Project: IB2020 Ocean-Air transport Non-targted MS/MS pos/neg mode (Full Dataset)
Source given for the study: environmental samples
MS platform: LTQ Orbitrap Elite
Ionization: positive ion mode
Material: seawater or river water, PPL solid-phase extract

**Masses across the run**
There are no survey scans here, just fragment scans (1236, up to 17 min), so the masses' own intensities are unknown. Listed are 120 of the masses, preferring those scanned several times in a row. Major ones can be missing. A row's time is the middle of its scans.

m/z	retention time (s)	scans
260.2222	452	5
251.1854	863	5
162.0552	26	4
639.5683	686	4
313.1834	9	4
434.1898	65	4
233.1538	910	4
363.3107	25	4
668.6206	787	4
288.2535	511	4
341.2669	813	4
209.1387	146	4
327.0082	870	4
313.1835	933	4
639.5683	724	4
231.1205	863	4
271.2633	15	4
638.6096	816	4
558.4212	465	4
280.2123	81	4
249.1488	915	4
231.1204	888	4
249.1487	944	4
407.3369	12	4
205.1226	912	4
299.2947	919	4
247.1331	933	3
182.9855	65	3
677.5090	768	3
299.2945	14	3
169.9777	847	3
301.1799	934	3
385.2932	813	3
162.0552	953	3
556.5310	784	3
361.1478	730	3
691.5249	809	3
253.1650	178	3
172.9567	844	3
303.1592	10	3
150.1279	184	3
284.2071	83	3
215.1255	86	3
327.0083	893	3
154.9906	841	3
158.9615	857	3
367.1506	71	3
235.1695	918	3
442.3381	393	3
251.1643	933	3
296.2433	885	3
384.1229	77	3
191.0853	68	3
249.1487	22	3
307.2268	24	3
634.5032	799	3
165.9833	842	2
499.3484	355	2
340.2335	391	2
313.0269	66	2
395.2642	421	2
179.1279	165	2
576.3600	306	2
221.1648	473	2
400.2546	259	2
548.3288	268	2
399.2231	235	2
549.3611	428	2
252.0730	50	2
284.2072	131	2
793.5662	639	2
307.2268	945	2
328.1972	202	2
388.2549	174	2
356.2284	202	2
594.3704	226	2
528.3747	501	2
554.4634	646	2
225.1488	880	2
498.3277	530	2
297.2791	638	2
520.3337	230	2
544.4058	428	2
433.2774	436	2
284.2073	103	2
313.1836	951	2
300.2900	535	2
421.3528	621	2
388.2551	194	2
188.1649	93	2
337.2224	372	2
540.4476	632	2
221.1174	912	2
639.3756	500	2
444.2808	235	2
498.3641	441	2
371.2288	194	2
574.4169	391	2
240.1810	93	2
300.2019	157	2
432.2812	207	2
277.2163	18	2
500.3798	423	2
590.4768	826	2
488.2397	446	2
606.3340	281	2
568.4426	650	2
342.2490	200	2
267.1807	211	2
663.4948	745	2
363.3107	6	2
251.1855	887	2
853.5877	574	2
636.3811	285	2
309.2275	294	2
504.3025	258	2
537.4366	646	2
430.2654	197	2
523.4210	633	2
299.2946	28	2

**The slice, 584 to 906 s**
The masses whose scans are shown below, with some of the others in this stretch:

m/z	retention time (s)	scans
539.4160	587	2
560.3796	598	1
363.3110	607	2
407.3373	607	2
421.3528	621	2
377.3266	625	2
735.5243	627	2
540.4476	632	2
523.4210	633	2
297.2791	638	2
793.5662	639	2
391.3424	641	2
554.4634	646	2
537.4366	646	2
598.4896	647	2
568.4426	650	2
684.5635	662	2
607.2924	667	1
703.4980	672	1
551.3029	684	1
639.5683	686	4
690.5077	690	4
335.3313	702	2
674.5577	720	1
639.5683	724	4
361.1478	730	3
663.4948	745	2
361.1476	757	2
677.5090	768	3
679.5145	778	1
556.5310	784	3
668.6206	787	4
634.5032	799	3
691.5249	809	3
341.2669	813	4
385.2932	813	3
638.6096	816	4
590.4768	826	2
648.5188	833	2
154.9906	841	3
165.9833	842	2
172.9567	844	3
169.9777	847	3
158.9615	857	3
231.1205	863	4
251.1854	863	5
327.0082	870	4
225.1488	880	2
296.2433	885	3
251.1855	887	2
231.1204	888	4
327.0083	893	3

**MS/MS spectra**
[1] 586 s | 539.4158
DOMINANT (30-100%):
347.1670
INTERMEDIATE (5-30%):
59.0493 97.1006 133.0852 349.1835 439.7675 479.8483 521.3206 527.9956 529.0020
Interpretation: The ion is C28H59O9+. This scan alone may not settle the call.

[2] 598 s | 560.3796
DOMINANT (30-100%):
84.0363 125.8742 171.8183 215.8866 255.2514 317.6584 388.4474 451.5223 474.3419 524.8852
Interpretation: Tentative composition C29H54NO9+. Another ion of the same compound would help confirm this.

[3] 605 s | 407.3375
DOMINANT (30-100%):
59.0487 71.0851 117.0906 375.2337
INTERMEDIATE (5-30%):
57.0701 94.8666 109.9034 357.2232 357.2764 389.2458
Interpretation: Ion C22H47O6+, likely [M+H]+ of C22H46O6; structure open. (p = 0.72).
Chance of each structure for C22H46O6 [M+H]+: CCCCCCCCCCCOCCOCCOCCOCCOCCOC: 0.12; CCCCCCCOCCCOCCCOCCCOCCCOCCCO: 0.06; CCCCCCCOC(C)COC(C)COC(C)COC(C)COC(C)CO: 0.06; Laureth-5, CCCCCCCCCCCCOCCOCCOCCOCCOCCO: 0.05; something else: 0.71
Annotated peaks: m/z 57.0701 C4H9+; m/z 59.0487 C3H7O+; m/z 71.0851 C5H11+; m/z 117.0906 C6H13O2+

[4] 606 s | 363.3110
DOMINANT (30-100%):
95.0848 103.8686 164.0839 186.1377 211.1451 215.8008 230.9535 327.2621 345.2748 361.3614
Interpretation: The ion is C20H43O5+. This scan alone may not settle the call.

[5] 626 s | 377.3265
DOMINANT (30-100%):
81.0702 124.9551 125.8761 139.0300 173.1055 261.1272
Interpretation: Tentative composition C21H45O5+. This scan alone may not settle the call.

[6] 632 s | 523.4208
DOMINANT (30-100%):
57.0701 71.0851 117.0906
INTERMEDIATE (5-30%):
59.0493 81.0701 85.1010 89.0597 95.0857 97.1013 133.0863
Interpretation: Tentative composition C28H59O8+. (p = 0.73). Likely class: Organooxygen compounds.
Annotated peaks: m/z 57.0701 C4H9+; m/z 59.0493 C3H7O+; m/z 71.0851 C5H11+; m/z 81.0701 C6H9+; m/z 85.1010 C6H13+; m/z 95.0857 C7H11+; m/z 97.1013 C7H13+; m/z 117.0906 C6H13O2+

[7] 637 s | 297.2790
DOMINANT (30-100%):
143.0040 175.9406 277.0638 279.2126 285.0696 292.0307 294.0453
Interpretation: The ion is C19H37O2+. This scan alone may not settle the call.

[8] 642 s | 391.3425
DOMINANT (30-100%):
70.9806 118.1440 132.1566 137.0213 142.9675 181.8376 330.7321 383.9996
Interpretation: The ion is C22H47O5+. This scan alone may not settle the call.

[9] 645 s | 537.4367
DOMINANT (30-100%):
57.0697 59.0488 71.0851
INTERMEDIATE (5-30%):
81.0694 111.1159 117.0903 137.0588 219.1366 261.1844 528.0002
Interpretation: Ion C29H61O8+, likely [M+H]+ of C29H60O8; structure open. This scan alone may not settle the call. (p = 0.78).
Chance of each structure for C29H60O8 [M+H]+: CCCCCCCCOCC(C)OCC(C)OCC(C)OCC(C)OCC(C)OCC(C)OCC(C)O (in silico): 0.10; something else: 0.90
Annotated peaks: m/z 57.0697 C4H9+; m/z 59.0488 C3H7O+; m/z 71.0851 C5H11+; m/z 81.0694 C6H9+; m/z 111.1159 C8H15+; m/z 117.0903 C6H13O2+; m/z 137.0588 C8H9O2+; m/z 219.1366 C14H19O2+; m/z 261.1844 C17H25O2+

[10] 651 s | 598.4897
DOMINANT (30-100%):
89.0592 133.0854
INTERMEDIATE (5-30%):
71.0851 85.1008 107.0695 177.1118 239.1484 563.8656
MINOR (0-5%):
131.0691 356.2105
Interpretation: Tentatively CCCCCCCCCCCCCCCOCCOCCOCCOCCOCCOCCOCCOCCO or a related isomer (C31H64O9, [M+NH4]+). (p = 0.64). Likely class: Organooxygen compounds.
Annotated peaks: m/z 71.0851 C5H11+; m/z 85.1008 C6H13+; m/z 107.0695 C4H11O3+; m/z 131.0691 C6H11O3+; m/z 239.1484 C10H23O6+

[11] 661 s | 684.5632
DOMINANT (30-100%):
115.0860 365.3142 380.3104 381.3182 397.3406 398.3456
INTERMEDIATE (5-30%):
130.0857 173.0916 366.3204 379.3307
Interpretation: The ion is C36H78NO10+. This scan alone may not settle the call.

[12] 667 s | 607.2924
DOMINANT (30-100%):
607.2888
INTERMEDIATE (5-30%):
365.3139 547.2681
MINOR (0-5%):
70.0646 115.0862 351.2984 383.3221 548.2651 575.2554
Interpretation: Tentative composition C36H39N4O5+. (p = 0.81).
Chance of each structure for C36H38N4O5 [M+H]+: C=Cc1c(C)c2cc3nc(c4c5[nH]c(cc6nc(cc1[nH]2)C(C)=C6CC)c(C)c5=C(O)C4C(=O)OC)C(CCC(=O)OC)C=3C: 0.12; something else: 0.88
Annotated peaks: m/z 70.0646 C4H8N+; m/z 115.0862 C5H11N2O+; m/z 547.2681 C34H35N4O3+; m/z 607.2888 C36H39N4O5+ precursor

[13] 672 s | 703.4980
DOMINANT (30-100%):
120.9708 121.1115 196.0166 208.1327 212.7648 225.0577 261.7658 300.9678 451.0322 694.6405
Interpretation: The ion is C36H72NaO11+. Another ion of the same compound would help confirm this.

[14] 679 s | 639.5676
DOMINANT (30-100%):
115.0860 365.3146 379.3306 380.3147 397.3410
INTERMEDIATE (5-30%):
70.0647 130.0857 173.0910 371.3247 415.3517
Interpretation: Tentatively 5-amino-2-(7-icosanoyloxytridecanoylamino)pentanoic acid, CCCCCCCCCCCCCCCCCCCC(=O)OC(CCCCCC)CCCCCC(=O)NC(CCCN)C(=O)O or a related isomer (C38H74N2O5, [M+H]+). (p = 0.52). Likely class: Carboxylic acids and derivatives.
Annotated peaks: m/z 70.0647 C4H8N+; m/z 115.0860 C5H11N2O+; m/z 130.0857 C6H12NO2+; m/z 173.0910 C7H13N2O3+; m/z 365.3146 C22H41N2O2+; m/z 371.3247 C21H43N2O3+; m/z 379.3306 C23H43N2O2+; m/z 380.3147 C23H42NO3+; m/z 397.3410 C23H45N2O3+; m/z 415.3517 C23H47N2O4+

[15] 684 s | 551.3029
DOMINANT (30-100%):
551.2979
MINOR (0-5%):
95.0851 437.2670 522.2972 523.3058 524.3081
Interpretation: Losses from the precursor: CO to 523.3058. Small ions: 95.0851 C7H11+.

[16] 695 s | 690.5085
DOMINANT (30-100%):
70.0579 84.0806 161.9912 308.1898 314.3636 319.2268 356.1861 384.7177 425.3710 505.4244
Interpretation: Tentative composition C37H73NO8P+.

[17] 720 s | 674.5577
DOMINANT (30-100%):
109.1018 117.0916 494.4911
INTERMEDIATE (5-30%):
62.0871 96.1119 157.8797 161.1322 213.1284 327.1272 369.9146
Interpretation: Ion C38H76NO8+, likely [M+H]+ of C38H75NO8; structure open.

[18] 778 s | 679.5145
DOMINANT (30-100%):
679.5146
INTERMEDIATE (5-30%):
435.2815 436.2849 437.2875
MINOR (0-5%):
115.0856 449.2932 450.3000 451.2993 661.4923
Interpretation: Tentative composition C37H70N2NaO7+. The selected precursor is its M+2 isotope peak. (p = 0.60)

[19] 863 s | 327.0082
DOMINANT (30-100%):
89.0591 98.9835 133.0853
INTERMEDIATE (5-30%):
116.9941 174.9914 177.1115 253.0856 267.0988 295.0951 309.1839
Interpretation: The ion is C9H19Cl3O4P+.

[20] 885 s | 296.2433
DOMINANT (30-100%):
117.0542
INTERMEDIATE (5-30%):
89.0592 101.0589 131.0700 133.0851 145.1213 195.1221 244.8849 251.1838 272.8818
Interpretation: Tentative composition C14H34NO5+. (p = 0.61).
Chance of each structure for C14H30O5 [M+NH4]+: CCCCOCCOCCOCC(OCC)OCC (in silico): 0.15; something else: 0.85
Annotated peaks: m/z 89.0592 C4H9O2+; m/z 101.0589 C5H9O2+; m/z 117.0542 C5H9O3+; m/z 131.0700 C6H11O3+; m/z 133.0851 C6H13O3+; m/z 145.1213 C8H17O2+; m/z 195.1221 C8H19O5+; m/z 251.1838 C12H27O5+

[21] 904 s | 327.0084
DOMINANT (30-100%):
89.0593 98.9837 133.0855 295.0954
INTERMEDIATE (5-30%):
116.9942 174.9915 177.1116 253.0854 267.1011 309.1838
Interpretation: Small ions: 89.0593 C4H9O2+.

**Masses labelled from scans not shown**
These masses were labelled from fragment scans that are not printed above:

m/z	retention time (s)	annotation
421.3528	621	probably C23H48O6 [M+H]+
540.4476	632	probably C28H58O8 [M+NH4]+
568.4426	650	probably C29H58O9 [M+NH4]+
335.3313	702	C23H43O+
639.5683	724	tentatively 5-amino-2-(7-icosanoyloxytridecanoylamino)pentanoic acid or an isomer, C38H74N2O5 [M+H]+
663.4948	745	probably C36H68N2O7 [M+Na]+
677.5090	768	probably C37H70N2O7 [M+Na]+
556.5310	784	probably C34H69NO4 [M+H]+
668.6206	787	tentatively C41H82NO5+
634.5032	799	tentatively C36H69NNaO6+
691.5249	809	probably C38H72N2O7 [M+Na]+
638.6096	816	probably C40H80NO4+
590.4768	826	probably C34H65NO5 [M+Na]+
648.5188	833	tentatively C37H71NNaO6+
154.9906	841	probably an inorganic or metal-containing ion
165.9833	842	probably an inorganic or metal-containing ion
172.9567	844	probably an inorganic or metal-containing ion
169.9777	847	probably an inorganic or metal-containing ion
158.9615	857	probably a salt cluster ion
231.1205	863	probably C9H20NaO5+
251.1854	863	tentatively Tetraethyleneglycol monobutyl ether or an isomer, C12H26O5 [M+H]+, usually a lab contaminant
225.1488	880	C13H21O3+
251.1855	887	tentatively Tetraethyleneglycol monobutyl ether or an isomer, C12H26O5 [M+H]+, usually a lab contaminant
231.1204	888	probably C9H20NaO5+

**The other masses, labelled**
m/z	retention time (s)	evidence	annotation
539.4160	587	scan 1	probably C28H59O9+
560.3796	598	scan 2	tentatively C29H54NO9+
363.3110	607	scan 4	probably C20H43O5+
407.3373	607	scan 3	probably C22H46O6 [M+H]+
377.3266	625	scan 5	tentatively C21H45O5+
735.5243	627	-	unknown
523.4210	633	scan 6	tentatively C28H59O8+
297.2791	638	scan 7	probably C19H37O2+
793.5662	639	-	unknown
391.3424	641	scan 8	probably C22H47O5+
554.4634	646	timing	probably [M+NH4]+ of the molecule that gives 537.4366 (C29H60O8)
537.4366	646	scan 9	probably C29H60O8 [M+H]+
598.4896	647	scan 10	tentatively CCCCCCCCCCCCCCCOCCOCCOCCOCCOCCOCCOCCOCCO or an isomer, C31H64O9 [M+NH4]+, usually a lab contaminant
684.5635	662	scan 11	probably C36H78NO10+
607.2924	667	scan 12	tentatively C36H39N4O5+
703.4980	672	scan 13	probably C36H72NaO11+
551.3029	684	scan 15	unknown
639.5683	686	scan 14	tentatively 5-amino-2-(7-icosanoyloxytridecanoylamino)pentanoic acid or an isomer, C38H74N2O5 [M+H]+
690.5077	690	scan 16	tentatively C37H73NO8P+
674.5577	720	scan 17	probably C38H75NO8 [M+H]+
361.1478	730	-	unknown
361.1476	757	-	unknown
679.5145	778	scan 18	perhaps an isotope peak of C37H70N2NaO7+
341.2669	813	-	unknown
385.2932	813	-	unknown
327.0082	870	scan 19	probably C9H19Cl3O4P+
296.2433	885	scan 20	tentatively C14H34NO5+
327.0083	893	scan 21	unknown

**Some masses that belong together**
- At 646 s, 2 masses probably come from one molecule, C29H60O8: 537.4366 [M+H]+ and 554.4634 [M+NH4]+.